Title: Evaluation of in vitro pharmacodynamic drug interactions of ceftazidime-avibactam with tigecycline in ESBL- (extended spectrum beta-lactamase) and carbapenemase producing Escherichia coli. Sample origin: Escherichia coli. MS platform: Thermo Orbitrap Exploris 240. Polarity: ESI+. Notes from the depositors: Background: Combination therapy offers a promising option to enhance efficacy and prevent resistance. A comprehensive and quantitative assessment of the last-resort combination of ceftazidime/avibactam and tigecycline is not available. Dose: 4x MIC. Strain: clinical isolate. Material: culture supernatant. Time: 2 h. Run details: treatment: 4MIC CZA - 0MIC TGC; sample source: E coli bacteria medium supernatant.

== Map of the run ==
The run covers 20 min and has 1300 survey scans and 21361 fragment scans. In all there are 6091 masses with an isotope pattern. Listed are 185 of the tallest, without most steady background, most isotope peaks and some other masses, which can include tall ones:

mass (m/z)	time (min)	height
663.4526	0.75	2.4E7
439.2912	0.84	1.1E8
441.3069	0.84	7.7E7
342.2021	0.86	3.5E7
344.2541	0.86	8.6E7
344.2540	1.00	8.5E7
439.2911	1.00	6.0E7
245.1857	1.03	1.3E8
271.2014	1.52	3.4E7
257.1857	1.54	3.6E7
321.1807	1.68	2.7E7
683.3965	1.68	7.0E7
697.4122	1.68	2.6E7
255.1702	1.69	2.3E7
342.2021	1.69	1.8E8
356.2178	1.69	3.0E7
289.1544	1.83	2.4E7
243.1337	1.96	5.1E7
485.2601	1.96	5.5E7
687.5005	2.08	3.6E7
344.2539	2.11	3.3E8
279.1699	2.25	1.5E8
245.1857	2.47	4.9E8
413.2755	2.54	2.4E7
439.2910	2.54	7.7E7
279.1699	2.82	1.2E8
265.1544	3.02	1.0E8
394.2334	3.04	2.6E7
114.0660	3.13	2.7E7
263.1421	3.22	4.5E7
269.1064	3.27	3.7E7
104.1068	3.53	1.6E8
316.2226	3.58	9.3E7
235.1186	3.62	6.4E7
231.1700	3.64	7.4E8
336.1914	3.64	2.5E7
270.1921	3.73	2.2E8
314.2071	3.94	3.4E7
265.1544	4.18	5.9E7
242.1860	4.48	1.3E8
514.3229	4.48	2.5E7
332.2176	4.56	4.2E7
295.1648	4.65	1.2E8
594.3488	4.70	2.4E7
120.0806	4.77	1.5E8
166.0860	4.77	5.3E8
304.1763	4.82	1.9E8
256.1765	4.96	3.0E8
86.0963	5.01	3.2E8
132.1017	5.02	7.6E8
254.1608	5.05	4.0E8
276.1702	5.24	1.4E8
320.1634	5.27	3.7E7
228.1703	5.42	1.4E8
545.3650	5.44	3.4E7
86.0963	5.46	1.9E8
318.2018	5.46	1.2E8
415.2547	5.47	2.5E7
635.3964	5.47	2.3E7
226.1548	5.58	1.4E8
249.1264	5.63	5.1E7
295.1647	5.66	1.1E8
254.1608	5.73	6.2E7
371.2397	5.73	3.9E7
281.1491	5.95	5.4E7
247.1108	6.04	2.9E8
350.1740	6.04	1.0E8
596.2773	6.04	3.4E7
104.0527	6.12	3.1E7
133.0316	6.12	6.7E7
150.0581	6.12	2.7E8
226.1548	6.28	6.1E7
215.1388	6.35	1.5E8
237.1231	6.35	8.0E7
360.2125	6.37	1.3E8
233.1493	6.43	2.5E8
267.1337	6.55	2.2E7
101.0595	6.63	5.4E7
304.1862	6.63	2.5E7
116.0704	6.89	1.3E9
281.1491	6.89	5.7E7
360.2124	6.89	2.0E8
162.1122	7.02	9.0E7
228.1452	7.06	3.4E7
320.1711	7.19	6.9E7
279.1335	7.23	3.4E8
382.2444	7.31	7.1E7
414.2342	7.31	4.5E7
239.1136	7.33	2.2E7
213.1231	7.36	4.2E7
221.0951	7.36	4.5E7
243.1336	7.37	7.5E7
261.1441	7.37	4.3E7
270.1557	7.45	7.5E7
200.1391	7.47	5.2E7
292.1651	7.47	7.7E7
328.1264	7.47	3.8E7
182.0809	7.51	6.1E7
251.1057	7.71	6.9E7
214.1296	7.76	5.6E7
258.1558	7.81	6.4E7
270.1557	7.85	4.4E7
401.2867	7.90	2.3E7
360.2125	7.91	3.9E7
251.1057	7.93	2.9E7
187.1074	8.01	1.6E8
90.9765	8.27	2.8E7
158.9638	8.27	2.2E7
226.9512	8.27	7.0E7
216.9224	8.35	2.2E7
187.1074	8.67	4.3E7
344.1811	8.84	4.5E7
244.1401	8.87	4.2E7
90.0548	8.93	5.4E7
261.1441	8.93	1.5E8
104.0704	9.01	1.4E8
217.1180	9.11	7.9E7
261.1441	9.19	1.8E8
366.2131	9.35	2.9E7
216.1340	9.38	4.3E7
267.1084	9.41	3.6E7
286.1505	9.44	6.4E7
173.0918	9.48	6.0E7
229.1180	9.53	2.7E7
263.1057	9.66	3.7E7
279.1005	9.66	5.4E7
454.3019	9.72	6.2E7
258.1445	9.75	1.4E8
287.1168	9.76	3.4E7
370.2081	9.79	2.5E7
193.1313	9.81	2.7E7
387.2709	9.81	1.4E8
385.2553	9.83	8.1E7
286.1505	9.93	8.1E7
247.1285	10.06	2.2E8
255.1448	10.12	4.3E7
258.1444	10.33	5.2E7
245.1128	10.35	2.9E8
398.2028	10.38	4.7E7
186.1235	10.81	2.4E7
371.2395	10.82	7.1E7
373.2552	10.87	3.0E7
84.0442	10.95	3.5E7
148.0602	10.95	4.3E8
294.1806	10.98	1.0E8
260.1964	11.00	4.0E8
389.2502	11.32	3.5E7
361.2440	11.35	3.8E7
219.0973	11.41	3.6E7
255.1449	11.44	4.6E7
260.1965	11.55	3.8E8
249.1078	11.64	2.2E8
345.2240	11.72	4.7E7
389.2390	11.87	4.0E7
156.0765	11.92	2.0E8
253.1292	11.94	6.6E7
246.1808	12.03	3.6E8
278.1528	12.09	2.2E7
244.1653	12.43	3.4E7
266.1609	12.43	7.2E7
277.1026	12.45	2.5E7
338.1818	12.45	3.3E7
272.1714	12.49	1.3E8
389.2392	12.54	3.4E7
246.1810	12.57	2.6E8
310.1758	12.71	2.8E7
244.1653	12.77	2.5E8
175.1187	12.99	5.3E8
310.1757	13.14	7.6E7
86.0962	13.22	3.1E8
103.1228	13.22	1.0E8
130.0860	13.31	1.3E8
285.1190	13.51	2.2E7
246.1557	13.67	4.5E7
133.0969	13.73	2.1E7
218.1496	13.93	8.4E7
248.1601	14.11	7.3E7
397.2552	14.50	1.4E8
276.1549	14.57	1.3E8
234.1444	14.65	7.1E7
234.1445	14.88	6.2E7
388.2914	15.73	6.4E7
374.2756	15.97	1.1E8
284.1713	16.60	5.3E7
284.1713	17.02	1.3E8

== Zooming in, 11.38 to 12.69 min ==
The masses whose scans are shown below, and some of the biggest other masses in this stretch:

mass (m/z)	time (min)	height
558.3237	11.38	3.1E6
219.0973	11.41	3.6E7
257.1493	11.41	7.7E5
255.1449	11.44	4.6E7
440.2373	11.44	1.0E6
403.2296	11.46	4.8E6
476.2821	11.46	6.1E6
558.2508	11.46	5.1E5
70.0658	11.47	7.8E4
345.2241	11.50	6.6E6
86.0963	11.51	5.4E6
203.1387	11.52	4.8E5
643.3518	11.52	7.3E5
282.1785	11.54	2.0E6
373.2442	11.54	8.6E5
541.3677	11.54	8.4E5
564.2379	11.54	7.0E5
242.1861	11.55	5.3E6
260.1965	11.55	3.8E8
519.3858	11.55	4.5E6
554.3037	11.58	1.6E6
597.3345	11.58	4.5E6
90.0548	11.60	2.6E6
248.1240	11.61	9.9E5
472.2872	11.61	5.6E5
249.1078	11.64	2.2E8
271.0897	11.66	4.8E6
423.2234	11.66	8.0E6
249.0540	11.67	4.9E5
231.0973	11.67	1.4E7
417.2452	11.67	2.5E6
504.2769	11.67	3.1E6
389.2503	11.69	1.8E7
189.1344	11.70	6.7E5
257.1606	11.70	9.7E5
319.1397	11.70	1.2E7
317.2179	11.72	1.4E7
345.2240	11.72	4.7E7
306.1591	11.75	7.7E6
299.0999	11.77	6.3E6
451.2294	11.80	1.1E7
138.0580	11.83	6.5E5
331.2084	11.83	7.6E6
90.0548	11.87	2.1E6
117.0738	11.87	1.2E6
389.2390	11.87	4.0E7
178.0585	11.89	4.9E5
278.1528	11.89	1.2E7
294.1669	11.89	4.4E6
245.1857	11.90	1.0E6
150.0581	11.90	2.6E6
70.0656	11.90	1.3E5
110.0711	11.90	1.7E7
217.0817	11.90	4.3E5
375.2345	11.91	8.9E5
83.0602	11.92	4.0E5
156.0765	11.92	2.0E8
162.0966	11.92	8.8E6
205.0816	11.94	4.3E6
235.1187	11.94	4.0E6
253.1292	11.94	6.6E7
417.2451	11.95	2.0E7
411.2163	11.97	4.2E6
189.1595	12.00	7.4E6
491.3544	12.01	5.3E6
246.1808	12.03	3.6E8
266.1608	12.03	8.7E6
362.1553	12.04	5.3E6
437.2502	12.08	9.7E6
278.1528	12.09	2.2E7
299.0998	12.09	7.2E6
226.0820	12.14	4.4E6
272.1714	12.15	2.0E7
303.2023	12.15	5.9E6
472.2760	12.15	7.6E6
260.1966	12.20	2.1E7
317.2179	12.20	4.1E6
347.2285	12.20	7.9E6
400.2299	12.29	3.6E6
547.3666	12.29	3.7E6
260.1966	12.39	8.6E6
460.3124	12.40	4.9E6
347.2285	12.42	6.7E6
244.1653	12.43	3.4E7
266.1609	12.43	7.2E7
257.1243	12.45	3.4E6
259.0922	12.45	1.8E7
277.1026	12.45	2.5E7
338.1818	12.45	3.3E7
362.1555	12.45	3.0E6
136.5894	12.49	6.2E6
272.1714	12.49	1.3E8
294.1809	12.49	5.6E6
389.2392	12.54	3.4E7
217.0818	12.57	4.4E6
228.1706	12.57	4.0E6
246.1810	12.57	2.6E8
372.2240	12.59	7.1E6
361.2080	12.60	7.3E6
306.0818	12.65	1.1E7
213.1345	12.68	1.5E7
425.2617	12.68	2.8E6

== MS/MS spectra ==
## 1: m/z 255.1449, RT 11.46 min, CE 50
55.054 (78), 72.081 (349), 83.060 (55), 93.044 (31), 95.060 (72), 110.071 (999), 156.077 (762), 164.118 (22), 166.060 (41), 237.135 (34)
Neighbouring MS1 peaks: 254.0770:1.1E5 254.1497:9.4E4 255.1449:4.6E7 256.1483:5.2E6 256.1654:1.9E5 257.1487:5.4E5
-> Likely valylhistidine, CC(C)C(N)C(=O)NC(Cc1cnc[nH]1)C(=O)O or a close isomer (C11H18N4O3, [M+H]+).

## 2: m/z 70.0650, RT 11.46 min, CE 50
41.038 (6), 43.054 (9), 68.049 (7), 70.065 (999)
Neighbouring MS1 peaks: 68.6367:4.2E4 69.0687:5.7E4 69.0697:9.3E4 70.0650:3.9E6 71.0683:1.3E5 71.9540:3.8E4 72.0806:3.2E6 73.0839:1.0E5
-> Mass differences fit HCN to 43.054. Composition C4H8N+; not identified further. May be an in-source fragment.

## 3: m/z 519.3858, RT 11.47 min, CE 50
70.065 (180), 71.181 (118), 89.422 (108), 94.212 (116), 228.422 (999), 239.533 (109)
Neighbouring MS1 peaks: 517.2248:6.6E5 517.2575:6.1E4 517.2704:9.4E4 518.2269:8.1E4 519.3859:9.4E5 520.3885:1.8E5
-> Composition C24H51N6O6+; not identified further. This scan alone may not settle the call. Much of the strong signal is not assigned to this ion.

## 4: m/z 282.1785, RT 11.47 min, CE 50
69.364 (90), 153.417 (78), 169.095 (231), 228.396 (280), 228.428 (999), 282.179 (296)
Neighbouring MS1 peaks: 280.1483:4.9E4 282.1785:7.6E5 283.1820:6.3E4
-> Composition C12H25N3NaO3+; not identified further. This scan alone may not settle the call. Much of the strong signal is not assigned to this ion.

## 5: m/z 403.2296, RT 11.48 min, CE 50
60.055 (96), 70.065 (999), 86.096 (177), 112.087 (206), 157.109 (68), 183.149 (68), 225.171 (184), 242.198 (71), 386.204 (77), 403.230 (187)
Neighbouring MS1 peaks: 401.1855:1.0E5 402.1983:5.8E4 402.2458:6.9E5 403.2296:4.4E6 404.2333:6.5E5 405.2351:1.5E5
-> Tentatively Arg-Ile-Asp, CCC(C)C(NC(=O)C(N)CCCN=C(N)N)C(=O)NC(CC(=O)O)C(=O)O or a related isomer (C16H30N6O6, [M+H]+). Class: Polypeptides.
Candidates for C16H30N6O6 [M+H]+, with the chance of each:
- Arg-Ile-Asp, CCC(C)C(NC(=O)C(N)CCCN=C(N)N)C(=O)NC(CC(=O)O)C(=O)O (27%)
- Arg-Leu-Asp, CC(C)CC(NC(=O)C(N)CCCN=C(N)N)C(=O)NC(CC(=O)O)C(=O)O (6%)
- something else (67%)

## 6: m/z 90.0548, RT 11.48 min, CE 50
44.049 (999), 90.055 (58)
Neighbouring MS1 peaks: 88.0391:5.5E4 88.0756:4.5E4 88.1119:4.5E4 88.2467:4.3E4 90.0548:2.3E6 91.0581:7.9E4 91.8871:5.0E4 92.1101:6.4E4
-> Mass differences fit CH2O2 to 44.049. C3H8NO2+; most likely C3H7NO2 as [M+H]+. No structure assigned. This scan alone may not settle the call.
Candidates for C3H7NO2 [M+H]+, with the chance of each:
- Alanine, CC(N)C(=O)O (31%)
- beta-Alanine, NCCC(=O)O (3%)
- Sarcosine, CNCC(=O)O (3%)
- something else (63%)

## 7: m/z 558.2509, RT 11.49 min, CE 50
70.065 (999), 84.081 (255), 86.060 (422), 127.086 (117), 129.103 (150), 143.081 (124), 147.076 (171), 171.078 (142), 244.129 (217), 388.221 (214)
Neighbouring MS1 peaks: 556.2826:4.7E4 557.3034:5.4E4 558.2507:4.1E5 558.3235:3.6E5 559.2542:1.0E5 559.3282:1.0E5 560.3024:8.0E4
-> Best ion formula, uncertain: C22H36N7O10+.

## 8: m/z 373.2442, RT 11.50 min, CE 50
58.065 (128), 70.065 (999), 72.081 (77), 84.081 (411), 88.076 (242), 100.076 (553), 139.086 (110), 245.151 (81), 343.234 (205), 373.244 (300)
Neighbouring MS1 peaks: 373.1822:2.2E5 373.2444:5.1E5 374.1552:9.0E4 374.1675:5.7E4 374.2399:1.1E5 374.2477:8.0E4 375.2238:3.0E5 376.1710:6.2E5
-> Mass differences fit CH2O to 343.234. Low-mass fragments fit 100.076 C5H10NO+, 88.076 C4H10NO+, 84.081 C5H10N+, 70.065 C4H8N+, 58.065 C3H8N+. Possible markers: 84.081 (lysine or pipecolate immonium), 70.065 (proline immonium). Formula candidates: C17H33N4O5+ 0.86. The first would be C17H32N4O5 as [M+H]+.

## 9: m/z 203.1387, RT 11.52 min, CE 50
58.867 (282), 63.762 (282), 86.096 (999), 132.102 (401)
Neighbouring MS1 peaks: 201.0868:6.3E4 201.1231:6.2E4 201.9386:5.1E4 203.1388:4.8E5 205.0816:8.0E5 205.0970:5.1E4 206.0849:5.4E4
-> C9H19N2O3+; most likely C9H18N2O3 as [M+H]+. No structure assigned.
Candidates for C9H18N2O3 [M+H]+, with the chance of each:
- Ala-Leu, CC(C)CC(NC(=O)C(C)N)C(=O)O (39%)
- Ala-Ile, CCC(C)C(NC(=O)C(C)N)C(=O)O (10%)
- something else (51%)

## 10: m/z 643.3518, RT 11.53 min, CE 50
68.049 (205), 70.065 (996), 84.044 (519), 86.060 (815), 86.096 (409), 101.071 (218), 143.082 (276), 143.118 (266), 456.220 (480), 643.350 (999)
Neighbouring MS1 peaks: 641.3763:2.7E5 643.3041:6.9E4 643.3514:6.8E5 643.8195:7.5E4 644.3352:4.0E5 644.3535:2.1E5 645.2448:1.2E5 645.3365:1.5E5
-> C26H47N10O9+; most likely C26H46N10O9 as [M+H]+. No structure assigned.

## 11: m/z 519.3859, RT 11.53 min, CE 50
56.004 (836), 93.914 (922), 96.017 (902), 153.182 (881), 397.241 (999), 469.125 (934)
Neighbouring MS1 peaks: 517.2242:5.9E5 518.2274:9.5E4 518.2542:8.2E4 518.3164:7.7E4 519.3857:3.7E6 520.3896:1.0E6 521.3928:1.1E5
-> Composition C24H51N6O6+; not identified further. This scan alone may not settle the call. Much of the strong signal is not assigned to this ion.

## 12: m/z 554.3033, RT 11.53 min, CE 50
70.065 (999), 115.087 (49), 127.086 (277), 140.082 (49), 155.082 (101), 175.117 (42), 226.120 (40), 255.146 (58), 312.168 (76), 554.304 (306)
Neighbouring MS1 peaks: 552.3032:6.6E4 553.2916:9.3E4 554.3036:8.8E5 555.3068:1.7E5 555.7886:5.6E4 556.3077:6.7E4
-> Tentatively CC(NC(=O)C1CCCN1C(=O)CN)C(=O)NCC(=O)N1CCCC1C(=O)NC(CCCN=C(N)N)C(=O)O or a related isomer (C23H39N9O7, [M+H]+).
Candidates for C23H39N9O7 [M+H]+, with the chance of each:
- CC(NC(=O)C1CCCN1C(=O)CN)C(=O)NCC(=O)N1CCCC1C(=O)NC(CCCN=C(N)N)C(=O)O (33%)
- something else (67%)

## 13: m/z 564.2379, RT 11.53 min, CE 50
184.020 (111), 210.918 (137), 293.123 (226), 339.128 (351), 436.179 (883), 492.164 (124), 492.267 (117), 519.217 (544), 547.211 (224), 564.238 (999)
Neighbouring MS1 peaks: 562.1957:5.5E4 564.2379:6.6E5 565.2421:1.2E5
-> Mass differences fit NH3 to 547.211, CH3NO to 519.217. C22H35N7NaO9+; most likely C22H35N7O9 as [M+Na]+. No structure assigned. This scan alone may not settle the call.

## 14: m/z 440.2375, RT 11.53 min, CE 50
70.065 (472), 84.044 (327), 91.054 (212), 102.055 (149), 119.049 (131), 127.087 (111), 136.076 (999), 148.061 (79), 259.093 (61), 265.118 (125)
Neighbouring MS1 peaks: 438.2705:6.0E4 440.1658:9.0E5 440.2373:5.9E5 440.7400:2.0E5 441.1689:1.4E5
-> Low-mass fragments fit 136.076 C8H10NO+, 102.055 C4H8NO2+, 91.054 C7H7+, 84.044 C4H6NO+, 70.065 C4H8N+. Possible markers: 136.076 (tyrosine immonium), 91.054 (benzyl or tropylium), 84.044 (glutamate or glutamine fragment). The spectrum may be mixed.

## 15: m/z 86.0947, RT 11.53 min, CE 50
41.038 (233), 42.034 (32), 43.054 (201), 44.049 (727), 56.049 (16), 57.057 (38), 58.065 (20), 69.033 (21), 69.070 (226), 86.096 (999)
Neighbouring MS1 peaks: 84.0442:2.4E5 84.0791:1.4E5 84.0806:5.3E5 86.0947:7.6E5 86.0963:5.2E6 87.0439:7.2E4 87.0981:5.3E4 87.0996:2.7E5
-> C5H12N+; most likely C5H11N as [M+H]+. No structure assigned.

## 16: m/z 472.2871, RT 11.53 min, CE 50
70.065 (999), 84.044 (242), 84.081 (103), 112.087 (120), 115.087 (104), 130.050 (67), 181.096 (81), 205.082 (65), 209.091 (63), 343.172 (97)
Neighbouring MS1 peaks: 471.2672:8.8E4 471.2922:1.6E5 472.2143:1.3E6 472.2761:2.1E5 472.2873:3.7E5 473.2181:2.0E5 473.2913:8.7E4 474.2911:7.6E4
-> C20H38N7O6+; most likely C20H37N7O6 as [M+H]+. No structure assigned. This scan alone may not settle the call. The spectrum may be mixed.
Candidates for C20H37N7O6 [M+H]+, with the chance of each:
- CC(C)C(NC(=O)C(N)CCCNC(=N)N)C(=O)N1CCCC1C(=O)NC(C(=O)O)C(C)O (in silico) (11%)
- something else (89%)

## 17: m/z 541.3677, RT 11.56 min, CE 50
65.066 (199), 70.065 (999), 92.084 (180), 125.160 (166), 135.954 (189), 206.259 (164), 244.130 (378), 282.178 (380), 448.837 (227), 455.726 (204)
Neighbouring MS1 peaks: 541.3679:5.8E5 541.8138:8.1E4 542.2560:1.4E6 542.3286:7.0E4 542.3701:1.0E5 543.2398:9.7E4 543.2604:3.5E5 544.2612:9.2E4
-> Elutes with scan 4, and together they fit one molecule, C12H25N3O3, as [M+Na]+ there and [2M+Na]+ here. Likely H-Lys-Leu-OH, CC(C)CC(NC(=O)C(N)CCCCN)C(=O)O or a close isomer (C12H25N3O3, [2M+Na]+). This ion alone may not settle the call.

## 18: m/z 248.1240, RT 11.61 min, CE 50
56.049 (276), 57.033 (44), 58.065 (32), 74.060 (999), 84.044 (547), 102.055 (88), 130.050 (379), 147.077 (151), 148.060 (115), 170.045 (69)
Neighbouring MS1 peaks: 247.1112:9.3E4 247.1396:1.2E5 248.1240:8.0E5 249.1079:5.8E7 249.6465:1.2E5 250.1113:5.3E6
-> Tentatively H-thr-gln-oh, CC(O)C(N)C(=O)NC(CCC(N)=O)C(=O)O or a related isomer (C9H17N3O5, [M+H]+).

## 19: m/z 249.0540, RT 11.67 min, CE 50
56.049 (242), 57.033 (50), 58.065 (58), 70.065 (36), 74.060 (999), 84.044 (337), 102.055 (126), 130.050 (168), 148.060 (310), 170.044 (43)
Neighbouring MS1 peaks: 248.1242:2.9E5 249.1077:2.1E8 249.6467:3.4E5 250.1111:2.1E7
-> Low-mass fragments fit 148.060 C5H10NO4+, 130.050 C5H8NO3+, 84.044 C4H6NO+, 74.060 C3H8NO+, 56.049 C3H6N+. Possible markers: 84.044 (glutamate or glutamine fragment). Formula candidates: C8H13N2O5S+ 0.73. The first would be C8H12N2O5S as [M+H]+. The spectrum may be mixed.

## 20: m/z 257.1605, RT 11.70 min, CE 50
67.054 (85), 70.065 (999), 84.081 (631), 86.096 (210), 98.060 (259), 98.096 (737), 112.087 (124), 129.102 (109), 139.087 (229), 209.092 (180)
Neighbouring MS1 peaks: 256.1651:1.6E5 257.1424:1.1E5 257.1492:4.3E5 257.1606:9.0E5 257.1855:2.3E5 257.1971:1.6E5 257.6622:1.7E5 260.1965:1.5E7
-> Best ion formula, uncertain: C11H21N4O3+. The spectrum may be mixed.

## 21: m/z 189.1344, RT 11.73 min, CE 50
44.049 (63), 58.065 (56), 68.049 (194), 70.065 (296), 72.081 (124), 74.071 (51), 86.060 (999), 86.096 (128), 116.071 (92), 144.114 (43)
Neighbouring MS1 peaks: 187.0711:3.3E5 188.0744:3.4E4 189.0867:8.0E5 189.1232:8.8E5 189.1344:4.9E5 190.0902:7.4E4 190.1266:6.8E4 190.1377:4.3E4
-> C7H17N4O2+; most likely C7H16N4O2 as [M+H]+. No structure assigned. The spectrum may be mixed.
Candidates for C7H16N4O2 [M+H]+, with the chance of each:
- Targinine, CNC(=N)NCCCC(N)C(=O)O (25%)
- N(5)-methyl-arginine, CN(CCCC(N)C(=O)O)C(=N)N (12%)
- something else (63%)

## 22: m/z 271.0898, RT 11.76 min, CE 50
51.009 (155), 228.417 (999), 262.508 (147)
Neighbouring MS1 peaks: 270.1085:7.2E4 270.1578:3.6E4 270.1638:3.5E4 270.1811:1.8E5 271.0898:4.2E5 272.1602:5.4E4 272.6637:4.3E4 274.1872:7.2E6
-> Best ion formula, uncertain: C9H16N2NaO6+. This scan alone may not settle the call. Much of the strong signal is not assigned to this ion.

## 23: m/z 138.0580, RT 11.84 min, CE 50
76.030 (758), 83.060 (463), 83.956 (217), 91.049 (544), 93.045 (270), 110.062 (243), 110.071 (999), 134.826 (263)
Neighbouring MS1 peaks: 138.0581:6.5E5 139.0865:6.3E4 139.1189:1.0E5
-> No confident match or formula.

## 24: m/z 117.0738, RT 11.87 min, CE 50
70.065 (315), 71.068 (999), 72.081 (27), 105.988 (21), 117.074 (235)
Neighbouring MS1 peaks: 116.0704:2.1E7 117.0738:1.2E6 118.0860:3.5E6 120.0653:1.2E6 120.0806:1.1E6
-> Mass differences fit CH2O2 to 71.068. Composition C5H10NO2+; not identified further. The selected precursor is its M+1 isotope peak.

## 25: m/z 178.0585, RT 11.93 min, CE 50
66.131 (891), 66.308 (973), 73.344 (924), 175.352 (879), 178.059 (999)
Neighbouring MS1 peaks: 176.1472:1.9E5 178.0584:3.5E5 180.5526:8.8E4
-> Composition C6H9N3NaO2+; not identified further. This ion alone may not settle the call. Much of the strong signal is not assigned to this ion.

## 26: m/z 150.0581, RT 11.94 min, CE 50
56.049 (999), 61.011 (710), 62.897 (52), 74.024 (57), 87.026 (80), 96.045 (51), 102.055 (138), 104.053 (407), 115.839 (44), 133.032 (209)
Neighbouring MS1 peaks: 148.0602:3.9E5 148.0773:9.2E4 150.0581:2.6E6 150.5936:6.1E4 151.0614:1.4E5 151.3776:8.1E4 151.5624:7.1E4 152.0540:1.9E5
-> Neutral formula C5H11NO2S ([M+H]+); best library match Methionine, SMILES CSCCC(N)C(=O)O.

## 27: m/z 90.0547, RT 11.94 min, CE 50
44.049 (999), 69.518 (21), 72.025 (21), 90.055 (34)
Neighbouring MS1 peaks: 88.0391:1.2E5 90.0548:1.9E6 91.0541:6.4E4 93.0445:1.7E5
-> Mass differences fit CH2O2 to 44.049. Composition C3H8NO2+; not identified further.
Candidates for C3H7NO2 [M+H]+, with the chance of each:
- Alanine, CC(N)C(=O)O (7%)
- beta-Alanine, NCCC(=O)O (4%)
- Sarcosine, CNCC(=O)O (4%)
- something else (85%)

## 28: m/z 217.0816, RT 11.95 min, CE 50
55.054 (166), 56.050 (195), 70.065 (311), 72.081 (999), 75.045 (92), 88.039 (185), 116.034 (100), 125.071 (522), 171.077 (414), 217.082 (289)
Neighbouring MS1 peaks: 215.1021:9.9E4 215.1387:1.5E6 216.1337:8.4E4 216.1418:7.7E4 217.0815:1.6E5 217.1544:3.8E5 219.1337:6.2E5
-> Composition C8H13N2O5+; not identified further. May be an in-source fragment.

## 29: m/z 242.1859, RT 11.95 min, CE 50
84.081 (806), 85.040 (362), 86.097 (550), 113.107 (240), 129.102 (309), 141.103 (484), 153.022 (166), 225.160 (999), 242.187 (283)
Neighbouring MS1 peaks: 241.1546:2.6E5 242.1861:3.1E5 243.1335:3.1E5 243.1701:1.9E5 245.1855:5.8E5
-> This mass peaks at the same time as that of scan 17, and together they fit one molecule, C12H25N3O3, as [2M+Na]+ there and [M+H-H2O]+ here. The ion is then C12H24N3O2+.
Candidates for C12H23N3O2 [M+H]+, with the chance of each:
- 3-(4-aminobutyl)-6-(2-methylpropyl)piperazine-2,5-dione, CC(C)CC1NC(=O)C(CCCCN)NC1=O (24%)
- 3-(4-aminobutyl)-6-[(2S)-butan-2-yl]piperazine-2,5-dione, CCC(C)C1NC(=O)C(CCCCN)NC1=O (in silico) (4%)
- something else (72%)

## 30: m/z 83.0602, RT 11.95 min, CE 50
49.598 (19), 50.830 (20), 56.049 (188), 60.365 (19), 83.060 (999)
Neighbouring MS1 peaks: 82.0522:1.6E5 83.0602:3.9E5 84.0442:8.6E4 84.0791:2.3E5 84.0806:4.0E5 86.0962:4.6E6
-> Mass differences fit HCN to 56.049. C4H7N2+; most likely C4H6N2 as [M+H]+. No structure assigned. This scan alone may not settle the call.
Candidates for C4H6N2 [M+H]+, with the chance of each:
- Fomepizole, Cc1cn[nH]c1 (36%)
- 1-Methylimidazole, Cn1ccnc1 (7%)
- 4-methylimidazole, Cc1cnc[nH]1 (3%)
- something else (54%)

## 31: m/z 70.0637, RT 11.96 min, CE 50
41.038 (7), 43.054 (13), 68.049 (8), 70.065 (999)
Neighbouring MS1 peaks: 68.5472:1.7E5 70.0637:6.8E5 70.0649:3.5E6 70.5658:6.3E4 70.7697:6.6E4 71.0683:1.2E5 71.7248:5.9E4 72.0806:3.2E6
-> Best ion formula, uncertain: C4H8N+.

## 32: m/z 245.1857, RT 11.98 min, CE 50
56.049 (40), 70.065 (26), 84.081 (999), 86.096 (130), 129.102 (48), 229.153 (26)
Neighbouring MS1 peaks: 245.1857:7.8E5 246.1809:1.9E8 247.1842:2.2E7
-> Low-mass fragments fit 86.096 C5H12N+, 84.081 C5H10N+. Possible markers: 84.081 (lysine or pipecolate immonium). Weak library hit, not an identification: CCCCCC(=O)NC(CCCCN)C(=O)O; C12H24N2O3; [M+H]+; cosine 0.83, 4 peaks.

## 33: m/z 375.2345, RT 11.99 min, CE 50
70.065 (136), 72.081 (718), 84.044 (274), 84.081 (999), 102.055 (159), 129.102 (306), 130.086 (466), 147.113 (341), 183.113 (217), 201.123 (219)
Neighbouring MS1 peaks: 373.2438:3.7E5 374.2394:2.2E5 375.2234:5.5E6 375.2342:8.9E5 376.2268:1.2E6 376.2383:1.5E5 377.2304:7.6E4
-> C15H31N6O5+; most likely C15H30N6O5 as [M+H]+. No structure assigned. This scan alone may not settle the call. The spectrum may be mixed.

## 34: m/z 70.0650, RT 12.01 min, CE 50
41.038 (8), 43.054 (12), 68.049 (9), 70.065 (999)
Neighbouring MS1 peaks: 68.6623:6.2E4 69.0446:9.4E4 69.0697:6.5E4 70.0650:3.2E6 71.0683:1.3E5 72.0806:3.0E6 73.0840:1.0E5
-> Mass differences fit HCN to 43.054. Composition C4H8N+; not identified further. May be an in-source fragment.

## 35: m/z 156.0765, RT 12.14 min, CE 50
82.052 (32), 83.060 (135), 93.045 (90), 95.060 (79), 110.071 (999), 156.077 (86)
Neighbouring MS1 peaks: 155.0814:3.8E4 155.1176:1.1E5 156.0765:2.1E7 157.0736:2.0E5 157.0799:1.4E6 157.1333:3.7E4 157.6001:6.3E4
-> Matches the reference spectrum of histidine. Formula C6H9N3O2, ion [M+H]+, structure NC(Cc1cnc[nH]1)C(=O)O.

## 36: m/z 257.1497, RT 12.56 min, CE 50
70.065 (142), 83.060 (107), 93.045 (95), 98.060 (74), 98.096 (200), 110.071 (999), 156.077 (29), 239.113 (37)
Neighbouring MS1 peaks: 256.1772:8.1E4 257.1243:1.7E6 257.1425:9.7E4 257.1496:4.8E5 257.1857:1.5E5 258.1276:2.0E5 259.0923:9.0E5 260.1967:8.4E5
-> Best ion formula, uncertain: C12H21N2O4+. This scan alone may not settle the call. The spectrum may be mixed.

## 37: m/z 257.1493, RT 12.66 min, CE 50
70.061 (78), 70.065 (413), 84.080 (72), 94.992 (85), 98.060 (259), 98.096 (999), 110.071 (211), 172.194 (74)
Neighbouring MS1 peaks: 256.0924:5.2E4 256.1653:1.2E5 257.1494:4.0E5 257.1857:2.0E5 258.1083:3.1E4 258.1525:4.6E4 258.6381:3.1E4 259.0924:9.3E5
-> C12H21N2O4+; most likely C12H20N2O4 as [M+H]+. No structure assigned.
Candidates for C12H20N2O4 [M+H]+, with the chance of each:
- CCC(C)C(NC(=O)CN1CCCC1=O)C(=O)O (10%)
- CC(C)CC(NC(=O)C1CCCN1C=O)C(=O)O (in silico) (6%)
- CCC(C)C(NC(=O)C1CCCN1C=O)C(=O)O (in silico) (5%)
- CC(C)CC(NC(=O)CN1CCCC1=O)C(=O)O (3%)
- something else (76%)

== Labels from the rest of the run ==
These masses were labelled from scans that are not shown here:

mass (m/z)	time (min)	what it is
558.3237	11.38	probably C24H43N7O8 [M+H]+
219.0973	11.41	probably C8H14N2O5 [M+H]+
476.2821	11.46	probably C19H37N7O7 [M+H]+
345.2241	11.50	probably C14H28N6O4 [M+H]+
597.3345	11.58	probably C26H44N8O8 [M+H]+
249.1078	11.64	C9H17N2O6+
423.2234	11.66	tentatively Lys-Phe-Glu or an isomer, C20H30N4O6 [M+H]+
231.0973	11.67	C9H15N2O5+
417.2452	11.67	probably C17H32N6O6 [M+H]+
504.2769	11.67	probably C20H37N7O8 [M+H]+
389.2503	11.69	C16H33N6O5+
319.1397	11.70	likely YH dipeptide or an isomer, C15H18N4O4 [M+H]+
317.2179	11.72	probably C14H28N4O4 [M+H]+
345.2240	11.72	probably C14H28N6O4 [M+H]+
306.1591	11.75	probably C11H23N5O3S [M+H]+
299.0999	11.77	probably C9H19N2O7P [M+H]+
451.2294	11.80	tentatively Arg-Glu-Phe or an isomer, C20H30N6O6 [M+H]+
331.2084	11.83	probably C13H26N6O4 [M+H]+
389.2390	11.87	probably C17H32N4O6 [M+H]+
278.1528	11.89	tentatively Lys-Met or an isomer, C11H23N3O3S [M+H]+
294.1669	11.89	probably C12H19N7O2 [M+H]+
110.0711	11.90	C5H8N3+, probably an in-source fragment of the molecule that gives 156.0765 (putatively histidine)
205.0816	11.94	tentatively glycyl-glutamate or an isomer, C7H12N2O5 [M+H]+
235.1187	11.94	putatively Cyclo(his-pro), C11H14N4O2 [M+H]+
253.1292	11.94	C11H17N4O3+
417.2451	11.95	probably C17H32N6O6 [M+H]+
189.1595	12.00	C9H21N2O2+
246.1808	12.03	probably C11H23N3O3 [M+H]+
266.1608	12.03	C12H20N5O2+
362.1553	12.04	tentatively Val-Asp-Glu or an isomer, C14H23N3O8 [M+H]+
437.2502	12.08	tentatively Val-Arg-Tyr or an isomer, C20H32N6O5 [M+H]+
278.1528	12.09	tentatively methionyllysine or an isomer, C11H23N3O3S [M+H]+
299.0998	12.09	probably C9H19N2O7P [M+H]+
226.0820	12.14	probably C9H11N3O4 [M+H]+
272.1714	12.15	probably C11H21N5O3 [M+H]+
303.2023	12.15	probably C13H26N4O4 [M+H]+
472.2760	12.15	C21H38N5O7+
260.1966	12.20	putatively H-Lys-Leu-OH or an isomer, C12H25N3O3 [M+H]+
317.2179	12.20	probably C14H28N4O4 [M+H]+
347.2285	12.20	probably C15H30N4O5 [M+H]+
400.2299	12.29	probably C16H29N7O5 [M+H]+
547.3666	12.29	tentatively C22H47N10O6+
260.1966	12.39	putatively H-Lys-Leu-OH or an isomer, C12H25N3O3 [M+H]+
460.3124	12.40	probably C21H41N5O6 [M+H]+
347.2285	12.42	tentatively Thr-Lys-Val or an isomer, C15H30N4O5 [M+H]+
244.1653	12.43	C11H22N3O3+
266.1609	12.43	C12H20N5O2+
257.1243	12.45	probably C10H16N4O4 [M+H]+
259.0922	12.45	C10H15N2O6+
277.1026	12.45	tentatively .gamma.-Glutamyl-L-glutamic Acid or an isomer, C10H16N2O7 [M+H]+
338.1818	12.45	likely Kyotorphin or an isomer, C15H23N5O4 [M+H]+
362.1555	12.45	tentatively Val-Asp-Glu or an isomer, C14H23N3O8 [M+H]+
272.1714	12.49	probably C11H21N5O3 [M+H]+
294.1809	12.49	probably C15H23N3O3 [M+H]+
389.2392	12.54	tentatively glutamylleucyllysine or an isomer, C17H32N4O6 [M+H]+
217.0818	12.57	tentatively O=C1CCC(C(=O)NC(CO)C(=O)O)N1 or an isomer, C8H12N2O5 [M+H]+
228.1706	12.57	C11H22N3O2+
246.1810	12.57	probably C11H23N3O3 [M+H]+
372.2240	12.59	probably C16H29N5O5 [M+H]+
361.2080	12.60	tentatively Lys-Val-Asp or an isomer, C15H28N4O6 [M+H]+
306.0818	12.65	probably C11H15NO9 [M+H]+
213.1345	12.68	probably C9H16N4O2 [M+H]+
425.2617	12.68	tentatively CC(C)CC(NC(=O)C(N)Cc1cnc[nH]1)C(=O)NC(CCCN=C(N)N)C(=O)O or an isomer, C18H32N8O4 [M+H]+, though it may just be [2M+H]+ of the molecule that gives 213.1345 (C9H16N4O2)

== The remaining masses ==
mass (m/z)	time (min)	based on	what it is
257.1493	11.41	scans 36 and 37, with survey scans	probably an isotope peak of 255.1449, and not the ion that its scan alone suggests
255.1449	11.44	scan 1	likely valylhistidine or an isomer, C11H18N4O3 [M+H]+
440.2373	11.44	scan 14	unknown
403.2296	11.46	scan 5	tentatively Arg-Ile-Asp or an isomer, C16H30N6O6 [M+H]+
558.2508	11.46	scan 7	tentatively C22H36N7O10+
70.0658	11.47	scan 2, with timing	C4H8N+, probably an in-source fragment of the molecule that gives 403.2296 (tentatively Arg-Ile-Asp or an isomer)
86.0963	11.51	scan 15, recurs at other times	probably C5H11N [M+H]+ (perhaps background, or a peak's tail)
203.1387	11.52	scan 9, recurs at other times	probably C9H18N2O3 [M+H]+ (perhaps background, or a peak's tail)
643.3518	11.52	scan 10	probably C26H46N10O9 [M+H]+
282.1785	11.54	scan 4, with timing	probably [M+Na]+ of the molecule that gives 541.3677 (likely H-Lys-Leu-OH or an isomer)
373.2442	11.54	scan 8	unknown
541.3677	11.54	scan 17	likely H-Lys-Leu-OH or an isomer, C12H25N3O3 [2M+Na]+
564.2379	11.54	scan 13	probably C22H35N7O9 [M+Na]+
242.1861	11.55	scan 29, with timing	probably [M+H-H2O]+ of the molecule that gives 541.3677 (likely H-Lys-Leu-OH or an isomer)
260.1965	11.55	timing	probably [M+H]+ of the molecule that gives 541.3677 (likely H-Lys-Leu-OH or an isomer)
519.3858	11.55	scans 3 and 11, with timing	probably [2M+H]+ of the molecule that gives 541.3677 (likely H-Lys-Leu-OH or an isomer)
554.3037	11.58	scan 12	tentatively CC(NC(=O)C1CCCN1C(=O)CN)C(=O)NCC(=O)N1CCCC1C(=O)NC(CCCN=C(N)N)C(=O)O or an isomer, C23H39N9O7 [M+H]+
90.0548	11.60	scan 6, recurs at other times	probably C3H7NO2 [M+H]+ (perhaps background, or a peak's tail)
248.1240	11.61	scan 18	tentatively H-thr-gln-oh or an isomer, C9H17N3O5 [M+H]+
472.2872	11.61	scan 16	probably C20H37N7O6 [M+H]+ (the spectrum may be mixed)
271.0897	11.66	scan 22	tentatively C9H16N2NaO6+ (the spectrum may be mixed)
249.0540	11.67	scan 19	unknown
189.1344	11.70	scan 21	probably C7H16N4O2 [M+H]+ (the spectrum may be mixed)
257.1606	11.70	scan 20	tentatively C11H21N4O3+ (the spectrum may be mixed)
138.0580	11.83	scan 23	unknown
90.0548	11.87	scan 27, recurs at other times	C3H8NO2+ (perhaps background, or a peak's tail)
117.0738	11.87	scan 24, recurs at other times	perhaps an isotope peak of C5H10NO2+ (perhaps background, or a peak's tail)
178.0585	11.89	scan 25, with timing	probably [M+Na]+ of the molecule that gives 156.0765 (putatively histidine)
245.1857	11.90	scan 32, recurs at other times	unknown (perhaps background, or a peak's tail)
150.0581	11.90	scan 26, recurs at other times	putatively Methionine, C5H11NO2S [M+H]+ (perhaps background, or a peak's tail)
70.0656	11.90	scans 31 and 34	tentatively C4H8N+
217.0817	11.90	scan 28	C8H13N2O5+
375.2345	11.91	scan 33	probably C15H30N6O5 [M+H]+ (the spectrum may be mixed)
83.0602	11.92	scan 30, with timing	C4H7N2+, probably an in-source fragment of the molecule that gives 156.0765 (putatively histidine)
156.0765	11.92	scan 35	putatively histidine, C6H9N3O2 [M+H]+
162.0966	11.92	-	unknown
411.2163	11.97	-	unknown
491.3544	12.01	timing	probably [2M+H]+ of the molecule that gives 246.1808 (C11H23N3O3)
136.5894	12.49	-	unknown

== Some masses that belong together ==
- At 11.46 min, 2 masses probably come from one molecule, tentatively Arg-Ile-Asp or an isomer (C16H30N6O6): 403.2296 [M+H]+ and 70.0658 fragment.
- At 11.54 min, 5 masses probably come from one molecule, likely H-Lys-Leu-OH or an isomer (C12H25N3O3): 541.3677 [2M+Na]+, 260.1965 [M+H]+, 282.1785 [M+Na]+, 242.1861 [M+H-H2O]+ and 519.3858 [2M+H]+.
- At 11.92 min, 4 masses probably come from one molecule, putatively histidine (C6H9N3O2): 156.0765 [M+H]+, 178.0585 [M+Na]+, 83.0602 fragment and 110.0711 fragment.
- At 12.03 min, 2 masses probably come from one molecule, C11H23N3O3: 246.1808 [M+H]+ and 491.3544 [2M+H]+.